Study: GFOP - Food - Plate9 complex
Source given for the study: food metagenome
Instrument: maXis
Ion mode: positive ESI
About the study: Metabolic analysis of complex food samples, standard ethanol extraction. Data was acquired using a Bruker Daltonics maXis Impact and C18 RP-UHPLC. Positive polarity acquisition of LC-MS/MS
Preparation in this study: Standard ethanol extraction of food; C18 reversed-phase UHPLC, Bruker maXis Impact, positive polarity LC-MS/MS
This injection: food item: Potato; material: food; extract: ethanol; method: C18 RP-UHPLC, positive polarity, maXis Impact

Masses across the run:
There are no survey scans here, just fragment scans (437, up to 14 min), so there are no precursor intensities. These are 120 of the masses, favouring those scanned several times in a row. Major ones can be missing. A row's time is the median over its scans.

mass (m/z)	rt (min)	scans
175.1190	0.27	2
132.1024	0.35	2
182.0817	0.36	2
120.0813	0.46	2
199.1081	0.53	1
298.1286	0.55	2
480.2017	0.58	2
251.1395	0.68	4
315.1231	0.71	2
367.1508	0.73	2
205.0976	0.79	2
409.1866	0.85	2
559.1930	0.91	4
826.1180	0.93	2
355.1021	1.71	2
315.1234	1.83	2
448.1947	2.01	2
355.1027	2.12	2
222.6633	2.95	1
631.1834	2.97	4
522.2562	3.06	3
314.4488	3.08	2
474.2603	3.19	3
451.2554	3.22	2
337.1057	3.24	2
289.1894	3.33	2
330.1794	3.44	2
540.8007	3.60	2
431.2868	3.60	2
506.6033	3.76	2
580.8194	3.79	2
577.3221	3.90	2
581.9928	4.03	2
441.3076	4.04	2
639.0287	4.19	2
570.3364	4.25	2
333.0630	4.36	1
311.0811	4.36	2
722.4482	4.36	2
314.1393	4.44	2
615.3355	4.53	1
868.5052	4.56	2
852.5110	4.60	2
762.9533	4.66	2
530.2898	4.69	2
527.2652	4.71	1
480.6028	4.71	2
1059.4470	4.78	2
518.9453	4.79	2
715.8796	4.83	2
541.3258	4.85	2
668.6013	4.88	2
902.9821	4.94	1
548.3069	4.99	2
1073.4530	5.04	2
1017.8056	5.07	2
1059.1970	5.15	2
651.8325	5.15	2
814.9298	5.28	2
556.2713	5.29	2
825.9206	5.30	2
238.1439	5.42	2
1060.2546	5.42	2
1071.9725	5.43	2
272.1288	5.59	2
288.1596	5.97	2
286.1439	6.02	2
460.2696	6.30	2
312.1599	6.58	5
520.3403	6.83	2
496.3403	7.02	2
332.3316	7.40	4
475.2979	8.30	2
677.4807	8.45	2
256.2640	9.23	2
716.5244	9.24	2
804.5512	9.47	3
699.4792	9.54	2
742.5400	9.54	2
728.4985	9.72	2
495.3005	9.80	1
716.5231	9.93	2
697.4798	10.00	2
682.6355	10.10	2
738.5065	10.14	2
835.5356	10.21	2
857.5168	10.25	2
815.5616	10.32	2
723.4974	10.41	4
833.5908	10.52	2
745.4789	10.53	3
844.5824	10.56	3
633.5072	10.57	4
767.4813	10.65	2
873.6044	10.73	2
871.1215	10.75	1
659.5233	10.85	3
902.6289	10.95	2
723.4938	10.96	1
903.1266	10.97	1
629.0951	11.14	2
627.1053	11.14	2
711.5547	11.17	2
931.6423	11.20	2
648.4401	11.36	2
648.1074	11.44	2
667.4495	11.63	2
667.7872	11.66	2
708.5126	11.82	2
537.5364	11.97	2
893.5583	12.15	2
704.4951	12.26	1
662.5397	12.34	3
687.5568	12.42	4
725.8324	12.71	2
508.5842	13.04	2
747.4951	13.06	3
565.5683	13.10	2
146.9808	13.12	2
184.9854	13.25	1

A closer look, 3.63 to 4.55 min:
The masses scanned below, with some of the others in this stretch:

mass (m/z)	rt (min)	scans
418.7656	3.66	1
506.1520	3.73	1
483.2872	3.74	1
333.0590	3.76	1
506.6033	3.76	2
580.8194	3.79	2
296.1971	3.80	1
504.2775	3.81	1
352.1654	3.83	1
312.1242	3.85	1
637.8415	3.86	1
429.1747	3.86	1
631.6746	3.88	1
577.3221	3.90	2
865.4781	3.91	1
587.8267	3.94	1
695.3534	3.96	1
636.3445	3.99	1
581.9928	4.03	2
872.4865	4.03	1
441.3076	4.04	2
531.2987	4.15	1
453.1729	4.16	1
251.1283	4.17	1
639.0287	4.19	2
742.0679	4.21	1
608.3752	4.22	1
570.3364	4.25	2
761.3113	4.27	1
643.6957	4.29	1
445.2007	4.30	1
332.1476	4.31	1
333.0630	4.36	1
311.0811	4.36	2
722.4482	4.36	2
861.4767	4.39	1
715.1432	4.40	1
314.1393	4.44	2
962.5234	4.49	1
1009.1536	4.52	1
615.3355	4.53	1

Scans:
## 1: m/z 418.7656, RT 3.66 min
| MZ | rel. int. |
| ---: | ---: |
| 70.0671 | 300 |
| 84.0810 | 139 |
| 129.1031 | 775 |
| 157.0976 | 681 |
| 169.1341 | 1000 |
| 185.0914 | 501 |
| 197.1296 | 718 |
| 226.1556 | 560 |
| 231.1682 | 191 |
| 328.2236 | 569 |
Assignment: Low-mass fragments fit 169.1341 C9H17N2O+, 157.0976 C7H13N2O2+, 129.1031 C6H13N2O+, 84.0810 C5H10N+.

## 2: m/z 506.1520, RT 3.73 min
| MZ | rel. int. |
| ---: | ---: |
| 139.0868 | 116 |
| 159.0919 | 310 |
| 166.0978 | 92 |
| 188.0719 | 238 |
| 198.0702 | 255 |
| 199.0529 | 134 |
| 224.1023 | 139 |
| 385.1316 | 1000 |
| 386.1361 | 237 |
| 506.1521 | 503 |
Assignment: Low-mass fragments fit 166.0978 C8H12N3O+, 159.0919 C10H11N2+. Commonly read as 159.0919 (tryptophan immonium), though other structures fit.

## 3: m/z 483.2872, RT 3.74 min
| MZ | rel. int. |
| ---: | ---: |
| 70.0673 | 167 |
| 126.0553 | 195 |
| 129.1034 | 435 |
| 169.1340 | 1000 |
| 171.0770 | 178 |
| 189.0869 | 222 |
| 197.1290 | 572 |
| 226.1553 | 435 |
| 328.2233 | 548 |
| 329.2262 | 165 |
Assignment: Low-mass fragments fit 171.0770 C7H11N2O3+, 129.1034 C6H13N2O+, 126.0553 C6H8NO2+.

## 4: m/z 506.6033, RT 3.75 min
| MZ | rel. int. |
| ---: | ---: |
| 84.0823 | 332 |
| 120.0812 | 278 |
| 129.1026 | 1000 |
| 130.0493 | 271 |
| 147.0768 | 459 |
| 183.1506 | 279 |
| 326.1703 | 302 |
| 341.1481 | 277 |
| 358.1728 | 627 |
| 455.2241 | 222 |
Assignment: Low-mass fragments fit 147.0768 C5H11N2O3+, 129.1026 C6H13N2O+, 120.0812 C8H10N+. Commonly read as 120.0812 (phenylalanine immonium), though other structures fit.

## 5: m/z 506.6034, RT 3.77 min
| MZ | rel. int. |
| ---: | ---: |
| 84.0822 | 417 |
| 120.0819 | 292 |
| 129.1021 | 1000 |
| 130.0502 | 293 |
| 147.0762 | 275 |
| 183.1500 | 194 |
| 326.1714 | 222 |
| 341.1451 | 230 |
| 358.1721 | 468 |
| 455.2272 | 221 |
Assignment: Low-mass fragments fit 147.0762 C5H11N2O3+, 130.0502 C5H8NO3+, 120.0819 C8H10N+. Commonly read as 120.0819 (phenylalanine immonium), though other structures fit.

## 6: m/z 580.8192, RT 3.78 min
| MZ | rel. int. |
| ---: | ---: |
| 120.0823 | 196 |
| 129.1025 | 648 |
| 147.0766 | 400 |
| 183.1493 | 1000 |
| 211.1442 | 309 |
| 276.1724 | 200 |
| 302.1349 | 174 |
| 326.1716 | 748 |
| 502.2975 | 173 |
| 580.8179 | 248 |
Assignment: Low-mass fragments fit 147.0766 C5H11N2O3+.

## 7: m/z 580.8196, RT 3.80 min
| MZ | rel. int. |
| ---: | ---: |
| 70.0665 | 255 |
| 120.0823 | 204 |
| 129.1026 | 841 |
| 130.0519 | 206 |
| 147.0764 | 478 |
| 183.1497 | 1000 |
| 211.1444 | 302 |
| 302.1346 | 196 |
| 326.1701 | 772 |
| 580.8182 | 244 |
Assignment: Low-mass fragments fit 147.0764 C5H11N2O3+, 129.1026 C6H13N2O+.

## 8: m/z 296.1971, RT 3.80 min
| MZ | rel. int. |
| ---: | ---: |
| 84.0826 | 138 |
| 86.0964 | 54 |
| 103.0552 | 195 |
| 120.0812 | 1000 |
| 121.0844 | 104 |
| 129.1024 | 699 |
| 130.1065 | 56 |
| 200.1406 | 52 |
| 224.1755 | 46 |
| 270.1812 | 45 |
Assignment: Candidate ion formulas, none certain: C15H26N3O3+ 0.75. Under C15H26N3O3+: fragments: 270.1812 C13H24N3O3+, 224.1755 C12H22N3O+, 200.1406 C9H18N3O2+, 129.1024 C6H13N2O+, 120.0812 C8H10N+, 103.0552 C8H7+, 86.0964 C5H12N+.

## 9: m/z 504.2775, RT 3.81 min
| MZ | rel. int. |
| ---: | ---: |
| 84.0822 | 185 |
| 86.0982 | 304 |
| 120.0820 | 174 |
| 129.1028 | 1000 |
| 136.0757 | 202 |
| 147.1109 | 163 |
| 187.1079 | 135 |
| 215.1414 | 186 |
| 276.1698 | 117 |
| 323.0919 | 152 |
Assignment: Best ion formula, uncertain: C20H38N7O8+. The call may need more than this one scan. Estimated probability 0.60.
Annotated peaks:
- 120.0820 C8H10N+
- 129.1028 C6H13N2O+
- 136.0757 C8H10NO+
- 187.1079 C8H15N2O3+
- 215.1414 C13H17N3+•

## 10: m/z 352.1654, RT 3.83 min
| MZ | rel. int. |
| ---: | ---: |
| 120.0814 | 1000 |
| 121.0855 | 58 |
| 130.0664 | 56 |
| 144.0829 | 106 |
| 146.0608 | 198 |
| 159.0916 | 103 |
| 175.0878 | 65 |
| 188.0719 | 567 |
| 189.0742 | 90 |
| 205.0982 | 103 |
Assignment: Level 2: H-phe-trp-oh | C20H21N3O3 | [M+H]+ | NC(Cc1ccccc1)C(=O)NC(Cc1c[nH]c2ccccc12)C(=O)O. Compound class: Organic acids and derivatives / Carboxylic acids and derivatives.
Annotated peaks:
- 120.0814 C8H10N+ phenylalanine immonium
- 130.0664 C9H8N+ indolylmethyl (quinolinium)
- 146.0608 C9H8NO+
- 159.0916 C10H11N2+ tryptophan immonium
- 175.0878 C10H11N2O+
- 188.0719 C11H10NO2+ (*C(Cc1c[nH]c2ccccc12)C(=O)O)
- 205.0982 C11H13N2O2+ (*NC(Cc1c[nH]c2ccccc12)C(=O)O)

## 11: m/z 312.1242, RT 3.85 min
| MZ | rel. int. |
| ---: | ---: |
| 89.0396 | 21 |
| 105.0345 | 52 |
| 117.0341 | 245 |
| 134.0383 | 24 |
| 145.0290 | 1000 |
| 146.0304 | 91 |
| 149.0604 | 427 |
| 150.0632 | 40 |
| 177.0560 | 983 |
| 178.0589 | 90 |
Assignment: Composition C18H18NO4+; not identified further. Estimated probability 1.00.
Annotated peaks:
- 105.0345 C7H5O+
- 117.0341 C8H5O+
- 145.0290 C9H5O2+
- 149.0604 C9H9O2+
- 177.0560 C10H9O3+

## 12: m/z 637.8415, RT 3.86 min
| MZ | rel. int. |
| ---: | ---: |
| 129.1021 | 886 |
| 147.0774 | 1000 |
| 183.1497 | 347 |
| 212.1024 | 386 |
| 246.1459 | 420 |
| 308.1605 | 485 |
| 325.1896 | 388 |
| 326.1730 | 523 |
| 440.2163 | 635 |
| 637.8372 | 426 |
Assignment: No annotation.

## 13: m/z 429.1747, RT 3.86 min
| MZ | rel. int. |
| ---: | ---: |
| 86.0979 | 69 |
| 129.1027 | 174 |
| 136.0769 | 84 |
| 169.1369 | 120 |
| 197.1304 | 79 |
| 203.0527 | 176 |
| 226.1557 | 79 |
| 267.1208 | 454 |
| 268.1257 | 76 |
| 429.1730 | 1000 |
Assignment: Precursor loses C6H10O5 to 267.1208. Low-mass fragments fit 136.0769 C8H10NO+, 129.1027 C6H13N2O+. Commonly read as 136.0769 (tyrosine immonium), though other structures fit.

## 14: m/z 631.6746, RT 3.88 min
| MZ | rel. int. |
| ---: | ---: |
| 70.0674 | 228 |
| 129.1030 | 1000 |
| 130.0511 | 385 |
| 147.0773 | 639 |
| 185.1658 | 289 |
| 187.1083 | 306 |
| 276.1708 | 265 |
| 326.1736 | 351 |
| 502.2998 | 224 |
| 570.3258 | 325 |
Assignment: Low-mass fragments fit 130.0511 C5H8NO3+, 129.1030 C6H13N2O+.

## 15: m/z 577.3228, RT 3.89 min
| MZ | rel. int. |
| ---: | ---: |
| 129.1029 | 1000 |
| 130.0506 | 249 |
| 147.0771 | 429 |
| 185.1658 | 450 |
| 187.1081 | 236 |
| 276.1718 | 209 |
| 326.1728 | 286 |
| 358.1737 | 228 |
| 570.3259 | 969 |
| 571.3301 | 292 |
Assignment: Low-mass fragments fit 147.0771 C5H11N2O3+, 130.0506 C5H8NO3+, 129.1029 C6H13N2O+.

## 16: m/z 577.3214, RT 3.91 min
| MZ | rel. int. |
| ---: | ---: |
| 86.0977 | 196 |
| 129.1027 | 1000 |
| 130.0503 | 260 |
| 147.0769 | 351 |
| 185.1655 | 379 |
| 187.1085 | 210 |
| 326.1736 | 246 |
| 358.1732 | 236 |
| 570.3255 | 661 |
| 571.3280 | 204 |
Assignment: Low-mass fragments fit 147.0769 C5H11N2O3+, 130.0503 C5H8NO3+, 129.1027 C6H13N2O+.

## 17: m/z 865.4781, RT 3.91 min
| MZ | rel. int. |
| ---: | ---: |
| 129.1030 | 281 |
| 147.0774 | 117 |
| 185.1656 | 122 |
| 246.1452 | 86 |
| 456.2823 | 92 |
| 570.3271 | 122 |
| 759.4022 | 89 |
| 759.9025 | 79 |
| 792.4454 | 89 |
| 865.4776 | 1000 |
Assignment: Low-mass fragments fit 129.1030 C6H13N2O+.

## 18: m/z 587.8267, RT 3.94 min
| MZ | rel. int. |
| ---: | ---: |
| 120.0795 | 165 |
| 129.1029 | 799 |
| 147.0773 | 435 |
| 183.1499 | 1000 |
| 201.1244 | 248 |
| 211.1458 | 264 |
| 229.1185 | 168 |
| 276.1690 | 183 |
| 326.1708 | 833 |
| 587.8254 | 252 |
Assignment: Low-mass fragments fit 129.1029 C6H13N2O+.

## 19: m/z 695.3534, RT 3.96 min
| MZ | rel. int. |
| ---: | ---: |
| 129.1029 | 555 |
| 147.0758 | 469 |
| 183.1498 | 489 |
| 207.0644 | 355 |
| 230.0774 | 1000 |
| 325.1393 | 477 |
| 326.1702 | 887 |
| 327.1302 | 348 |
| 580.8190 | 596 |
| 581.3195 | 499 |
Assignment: Low-mass fragments fit 129.1029 C6H13N2O+.

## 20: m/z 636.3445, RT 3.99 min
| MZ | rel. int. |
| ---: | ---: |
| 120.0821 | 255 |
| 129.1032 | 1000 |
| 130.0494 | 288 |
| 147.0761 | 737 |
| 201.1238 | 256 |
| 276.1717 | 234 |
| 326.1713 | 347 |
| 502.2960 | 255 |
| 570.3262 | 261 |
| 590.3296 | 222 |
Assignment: Low-mass fragments fit 129.1032 C6H13N2O+.

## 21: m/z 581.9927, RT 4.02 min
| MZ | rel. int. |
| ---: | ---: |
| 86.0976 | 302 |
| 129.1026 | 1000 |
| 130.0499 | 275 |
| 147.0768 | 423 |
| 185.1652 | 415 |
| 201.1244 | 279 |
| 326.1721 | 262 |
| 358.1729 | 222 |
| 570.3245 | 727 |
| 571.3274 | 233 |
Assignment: Low-mass fragments fit 147.0768 C5H11N2O3+, 130.0499 C5H8NO3+, 129.1026 C6H13N2O+.

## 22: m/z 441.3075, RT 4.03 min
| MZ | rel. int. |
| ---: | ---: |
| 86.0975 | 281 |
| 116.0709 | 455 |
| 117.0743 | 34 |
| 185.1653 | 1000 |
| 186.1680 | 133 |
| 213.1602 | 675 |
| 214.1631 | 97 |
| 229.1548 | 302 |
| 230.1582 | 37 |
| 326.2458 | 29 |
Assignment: Likely formula C22H40N4O5 ([M+H]+, ion C22H41N4O5+). Estimated probability 1.00.
Annotated peaks:
- 86.0975 C5H12N+
- 116.0709 C5H10NO2+
- 185.1653 C10H21N2O+
- 213.1602 C11H21N2O2+
- 229.1548 C11H21N2O3+

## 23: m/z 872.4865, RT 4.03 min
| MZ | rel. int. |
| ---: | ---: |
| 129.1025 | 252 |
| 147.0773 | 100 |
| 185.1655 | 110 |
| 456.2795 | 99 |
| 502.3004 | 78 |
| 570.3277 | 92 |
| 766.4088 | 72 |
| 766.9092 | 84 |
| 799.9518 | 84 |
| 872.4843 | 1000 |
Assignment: Low-mass fragments fit 147.0773 C5H11N2O3+.

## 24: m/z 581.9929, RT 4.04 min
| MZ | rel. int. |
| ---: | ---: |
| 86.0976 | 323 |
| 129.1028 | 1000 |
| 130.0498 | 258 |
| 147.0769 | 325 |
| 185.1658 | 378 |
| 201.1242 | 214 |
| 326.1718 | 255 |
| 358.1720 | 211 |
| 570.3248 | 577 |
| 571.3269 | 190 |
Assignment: Low-mass fragments fit 147.0769 C5H11N2O3+, 130.0498 C5H8NO3+, 129.1028 C6H13N2O+.

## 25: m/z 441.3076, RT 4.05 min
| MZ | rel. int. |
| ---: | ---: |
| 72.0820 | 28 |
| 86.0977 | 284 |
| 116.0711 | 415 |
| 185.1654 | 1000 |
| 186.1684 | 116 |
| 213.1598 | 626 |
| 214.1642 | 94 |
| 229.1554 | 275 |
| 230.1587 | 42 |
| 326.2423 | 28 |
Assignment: Likely formula C22H40N4O5 ([M+H]+, ion C22H41N4O5+). Estimated probability 1.00.
Annotated peaks:
- 116.0711 C5H10NO2+
- 185.1654 C10H21N2O+
- 213.1598 C11H21N2O2+
- 229.1554 C11H21N2O3+

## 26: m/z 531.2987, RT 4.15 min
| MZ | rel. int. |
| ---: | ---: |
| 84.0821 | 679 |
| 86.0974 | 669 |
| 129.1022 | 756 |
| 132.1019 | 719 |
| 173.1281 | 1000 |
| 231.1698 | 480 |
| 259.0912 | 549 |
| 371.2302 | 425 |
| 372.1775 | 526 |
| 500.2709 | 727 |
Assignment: Low-mass fragments fit 86.0974 C5H12N+. Commonly read as 86.0974 (leucine or isoleucine immonium), though other structures fit.

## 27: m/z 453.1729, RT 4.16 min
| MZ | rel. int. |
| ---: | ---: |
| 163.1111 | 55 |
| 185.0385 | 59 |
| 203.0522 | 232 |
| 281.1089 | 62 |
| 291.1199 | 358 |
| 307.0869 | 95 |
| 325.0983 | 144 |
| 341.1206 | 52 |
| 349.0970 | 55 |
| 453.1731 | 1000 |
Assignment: Precursor loses C6H10O5 to 291.1199.

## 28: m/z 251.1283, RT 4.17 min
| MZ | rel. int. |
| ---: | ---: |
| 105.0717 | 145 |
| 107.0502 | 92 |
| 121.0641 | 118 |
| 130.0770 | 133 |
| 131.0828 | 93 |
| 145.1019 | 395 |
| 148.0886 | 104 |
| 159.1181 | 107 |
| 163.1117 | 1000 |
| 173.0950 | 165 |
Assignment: Best ion formula, uncertain: C14H19O4+. The call may need more than this one scan. Estimated probability 0.65.
Annotated peaks:
- 107.0502 C7H7O+
- 145.1019 C11H13+
- 148.0886 C10H12O+•
- 159.1181 C12H15+ (loss of C2H4O4)
- 163.1117 C11H15O+ (loss of C3H4O3)

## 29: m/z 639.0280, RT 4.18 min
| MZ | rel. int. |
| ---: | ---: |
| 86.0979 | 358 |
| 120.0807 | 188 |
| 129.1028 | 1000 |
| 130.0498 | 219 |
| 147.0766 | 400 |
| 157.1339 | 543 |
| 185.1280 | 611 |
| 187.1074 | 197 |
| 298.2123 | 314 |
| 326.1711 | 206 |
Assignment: Low-mass fragments fit 147.0766 C5H11N2O3+, 130.0498 C5H8NO3+, 129.1028 C6H13N2O+, 120.0807 C8H10N+. Commonly read as 120.0807 (phenylalanine immonium), though other structures fit.

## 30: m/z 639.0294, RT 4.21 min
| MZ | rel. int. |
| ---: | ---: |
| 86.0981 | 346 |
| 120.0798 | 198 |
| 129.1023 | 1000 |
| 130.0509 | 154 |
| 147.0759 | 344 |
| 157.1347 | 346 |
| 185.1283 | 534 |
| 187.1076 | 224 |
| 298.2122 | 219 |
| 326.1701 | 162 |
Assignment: Low-mass fragments fit 157.1347 C8H17N2O+, 130.0509 C5H8NO3+.

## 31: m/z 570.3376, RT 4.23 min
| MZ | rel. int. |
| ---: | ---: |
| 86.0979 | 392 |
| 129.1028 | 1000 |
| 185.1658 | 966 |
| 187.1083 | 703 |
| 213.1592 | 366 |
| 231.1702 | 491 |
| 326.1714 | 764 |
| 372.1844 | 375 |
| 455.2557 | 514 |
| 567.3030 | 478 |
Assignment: Low-mass fragments fit 129.1028 C6H13N2O+.

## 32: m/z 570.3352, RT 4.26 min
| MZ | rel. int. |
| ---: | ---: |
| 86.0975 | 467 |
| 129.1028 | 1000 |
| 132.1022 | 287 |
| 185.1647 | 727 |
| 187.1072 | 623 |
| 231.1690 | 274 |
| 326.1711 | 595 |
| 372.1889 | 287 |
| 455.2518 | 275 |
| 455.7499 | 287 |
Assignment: Low-mass fragments fit 129.1028 C6H13N2O+, 86.0975 C5H12N+. Commonly read as 86.0975 (leucine or isoleucine immonium), though other structures fit.

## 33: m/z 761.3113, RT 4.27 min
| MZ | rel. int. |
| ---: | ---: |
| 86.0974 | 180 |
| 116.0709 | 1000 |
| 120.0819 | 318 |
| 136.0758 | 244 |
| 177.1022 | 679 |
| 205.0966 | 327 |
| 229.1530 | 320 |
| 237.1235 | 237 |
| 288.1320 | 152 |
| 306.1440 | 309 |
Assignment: Low-mass fragments fit 120.0819 C8H10N+, 116.0709 C5H10NO2+, 86.0974 C5H12N+. Commonly read as 120.0819 (phenylalanine immonium), 86.0974 (leucine or isoleucine immonium), though other structures fit.

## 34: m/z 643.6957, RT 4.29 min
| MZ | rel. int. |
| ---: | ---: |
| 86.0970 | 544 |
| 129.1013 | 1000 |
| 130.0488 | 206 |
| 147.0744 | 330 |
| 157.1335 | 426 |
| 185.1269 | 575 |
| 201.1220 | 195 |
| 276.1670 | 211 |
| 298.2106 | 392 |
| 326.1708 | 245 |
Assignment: Low-mass fragments fit 86.0970 C5H12N+. Commonly read as 86.0970 (leucine or isoleucine immonium), though other structures fit.

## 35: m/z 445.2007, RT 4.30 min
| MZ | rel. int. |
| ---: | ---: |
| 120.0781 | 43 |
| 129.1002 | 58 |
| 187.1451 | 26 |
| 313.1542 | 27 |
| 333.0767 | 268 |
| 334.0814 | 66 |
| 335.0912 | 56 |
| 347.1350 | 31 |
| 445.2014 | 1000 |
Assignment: Unassigned.

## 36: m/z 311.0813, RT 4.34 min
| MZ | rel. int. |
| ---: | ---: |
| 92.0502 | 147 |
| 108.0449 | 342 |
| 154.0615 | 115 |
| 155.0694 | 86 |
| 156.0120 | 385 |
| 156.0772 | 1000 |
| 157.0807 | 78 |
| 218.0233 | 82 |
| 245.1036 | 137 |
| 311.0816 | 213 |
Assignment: [M+H]+ of C12H14N4O4S, probably Sulfadimethoxine, COc1cc(NS(=O)(=O)c2ccc(N)cc2)nc(OC)n1. Estimated probability 0.79. Class: Benzene and substituted derivatives.
Annotated peaks:
- 92.0502 C6H6N+ (*c1ccc(N)cc1)
- 108.0449 C6H6NO+
- 154.0615 C6H8N3O2+ (*Nc1cc(OC)nc(OC)n1)
- 156.0120 C6H6NO2S+ (*S(=O)(=O)c1ccc(N)cc1)
- 156.0772 C6H10N3O2+ (*Nc1cc(OC)nc(OC)n1)
- 218.0233 C6H8N3O4S+ (*S(=O)(=O)Nc1cc(OC)nc(OC)n1)
- 245.1036 C12H13N4O2+ (loss of H2O2S)
- 311.0816 C12H15N4O4S+ precursor
Chance of each structure for C12H14N4O4S [M+H]+:
- Sulfadimethoxine, COc1cc(NS(=O)(=O)c2ccc(N)cc2)nc(OC)n1: 0.79
- sulphamoprine, COc1cc(OC)nc(NS(=O)(=O)c2ccc(N)cc2)n1: 0.09
- Sulfadoxine, COc1ncnc(NS(=O)(=O)c2ccc(N)cc2)c1OC: 0.05
- something else: 0.07

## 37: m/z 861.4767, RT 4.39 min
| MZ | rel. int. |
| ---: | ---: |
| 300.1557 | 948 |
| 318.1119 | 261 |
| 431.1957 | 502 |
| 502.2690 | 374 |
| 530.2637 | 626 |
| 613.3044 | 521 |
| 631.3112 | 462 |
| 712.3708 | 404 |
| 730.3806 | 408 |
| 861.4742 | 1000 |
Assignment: Likely formula C38H68N8O12S ([M+H]+, ion C38H69N8O12S+). Estimated probability 0.76. Class: Carboxylic acids and derivatives.
Annotated peaks:
- 300.1557 C13H22N3O5+
- 712.3708 C32H54N7O9S+
- 730.3806 C32H56N7O10S+
- 861.4742 C38H69N8O12S+ precursor

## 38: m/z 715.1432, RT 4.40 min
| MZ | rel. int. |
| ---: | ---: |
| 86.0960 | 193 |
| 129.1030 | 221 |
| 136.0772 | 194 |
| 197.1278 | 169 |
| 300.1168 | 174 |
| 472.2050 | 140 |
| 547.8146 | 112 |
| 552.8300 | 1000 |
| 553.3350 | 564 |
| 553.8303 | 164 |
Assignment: Low-mass fragments fit 129.1030 C6H13N2O+, 86.0960 C5H12N+. Commonly read as 86.0960 (leucine or isoleucine immonium), though other structures fit.

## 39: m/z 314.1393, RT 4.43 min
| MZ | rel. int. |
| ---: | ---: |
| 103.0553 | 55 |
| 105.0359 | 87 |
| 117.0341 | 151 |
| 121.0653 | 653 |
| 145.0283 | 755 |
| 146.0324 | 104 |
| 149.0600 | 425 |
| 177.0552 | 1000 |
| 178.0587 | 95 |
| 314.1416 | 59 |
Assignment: Level 2: feruloyltyramine | C18H19NO4 | [M+H]+ | C(Cc1ccc(O)cc1)N=C(O)C=Cc1ccc(O)c(OC)c1. Class: Phenols.
Annotated peaks:
- 103.0553 C8H7+
- 117.0341 C8H5O+
- 121.0653 C8H9O+ (*CCc1ccc(O)cc1)
- 145.0283 C9H5O2+
- 149.0600 C9H9O2+ (*C=Cc1ccc(O)c(OC)c1)
- 177.0552 C10H9O3+
- 314.1416 C18H20NO4+ precursor

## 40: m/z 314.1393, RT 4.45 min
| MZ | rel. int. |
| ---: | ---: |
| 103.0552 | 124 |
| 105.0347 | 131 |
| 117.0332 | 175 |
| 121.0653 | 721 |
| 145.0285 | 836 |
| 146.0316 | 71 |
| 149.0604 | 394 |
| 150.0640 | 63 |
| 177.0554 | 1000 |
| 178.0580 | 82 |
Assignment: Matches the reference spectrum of feruloyltyramine. Formula C18H19NO4, ion [M+H]+, structure COc1cc(C=CC(O)=NCCc2ccc(O)cc2)ccc1O. Class: Benzenoids > Phenols.
Annotated peaks:
- 103.0552 C8H7+
- 117.0332 C8H5O+
- 121.0653 C8H9O+ (*CCc1ccc(O)cc1)
- 145.0285 C9H5O2+
- 149.0604 C9H9O2+ (*C=Cc1ccc(O)c(OC)c1)
- 177.0554 C10H9O3+

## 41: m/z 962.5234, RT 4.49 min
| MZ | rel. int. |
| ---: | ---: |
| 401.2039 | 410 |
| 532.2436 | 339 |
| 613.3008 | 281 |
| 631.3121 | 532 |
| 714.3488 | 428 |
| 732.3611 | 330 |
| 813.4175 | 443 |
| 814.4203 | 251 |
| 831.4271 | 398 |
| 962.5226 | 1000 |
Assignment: Likely formula C42H75N9O14S ([M+H]+, ion C42H76N9O14S+). Estimated probability 0.80.
Annotated peaks:
- 831.4271 C36H63N8O12S+
- 962.5226 C42H76N9O14S+ precursor

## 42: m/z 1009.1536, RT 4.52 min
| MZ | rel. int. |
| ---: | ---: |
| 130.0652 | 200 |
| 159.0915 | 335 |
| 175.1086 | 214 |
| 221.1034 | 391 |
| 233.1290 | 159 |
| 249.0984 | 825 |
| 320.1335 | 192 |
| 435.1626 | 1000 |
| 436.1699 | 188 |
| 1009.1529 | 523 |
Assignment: Low-mass fragments fit 159.0915 C10H11N2+, 130.0652 C9H8N+. Commonly read as 159.0915 (tryptophan immonium), 130.0652 (indole methylene), though other structures fit.

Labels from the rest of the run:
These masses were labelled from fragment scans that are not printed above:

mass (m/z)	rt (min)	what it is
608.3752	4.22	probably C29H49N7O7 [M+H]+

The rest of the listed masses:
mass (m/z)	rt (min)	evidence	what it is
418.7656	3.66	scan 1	unlabelled
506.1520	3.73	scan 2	unlabelled
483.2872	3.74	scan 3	unlabelled
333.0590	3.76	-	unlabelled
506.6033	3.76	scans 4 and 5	unlabelled
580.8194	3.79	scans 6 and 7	unlabelled
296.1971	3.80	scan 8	unlabelled
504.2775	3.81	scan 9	tentatively C20H38N7O8+
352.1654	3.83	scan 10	putatively H-phe-trp-oh, C20H21N3O3 [M+H]+
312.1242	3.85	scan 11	C18H18NO4+
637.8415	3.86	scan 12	unlabelled
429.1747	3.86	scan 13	unlabelled
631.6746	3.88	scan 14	unlabelled
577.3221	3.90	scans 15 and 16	unlabelled
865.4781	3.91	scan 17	unlabelled
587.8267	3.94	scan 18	unlabelled
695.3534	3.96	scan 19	unlabelled
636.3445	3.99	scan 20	unlabelled
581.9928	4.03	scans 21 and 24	unlabelled
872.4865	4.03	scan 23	unlabelled
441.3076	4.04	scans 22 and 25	probably C22H40N4O5 [M+H]+
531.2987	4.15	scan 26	unlabelled
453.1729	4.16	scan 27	unlabelled
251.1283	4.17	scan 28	tentatively C14H19O4+
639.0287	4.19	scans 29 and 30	unlabelled
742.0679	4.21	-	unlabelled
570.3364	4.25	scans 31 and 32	unlabelled
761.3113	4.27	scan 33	unlabelled
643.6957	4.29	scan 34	unlabelled
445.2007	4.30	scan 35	unlabelled
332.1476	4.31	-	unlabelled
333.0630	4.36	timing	probably [M+Na]+ of the molecule that gives 311.0811 (likely Sulfadimethoxine), often an added standard
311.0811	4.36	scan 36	likely Sulfadimethoxine, C12H14N4O4S [M+H]+, often an added standard
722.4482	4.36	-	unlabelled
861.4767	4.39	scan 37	probably C38H68N8O12S [M+H]+
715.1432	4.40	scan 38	unlabelled
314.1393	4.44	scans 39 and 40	putatively feruloyltyramine, C18H19NO4 [M+H]+
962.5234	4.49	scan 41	probably C42H75N9O14S [M+H]+
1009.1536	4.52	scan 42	unlabelled
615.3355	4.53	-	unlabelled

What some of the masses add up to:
- At 4.36 min, 2 masses probably come from one molecule, likely Sulfadimethoxine (C12H14N4O4S), often an added standard: 311.0811 [M+H]+ and 333.0630 [M+Na]+.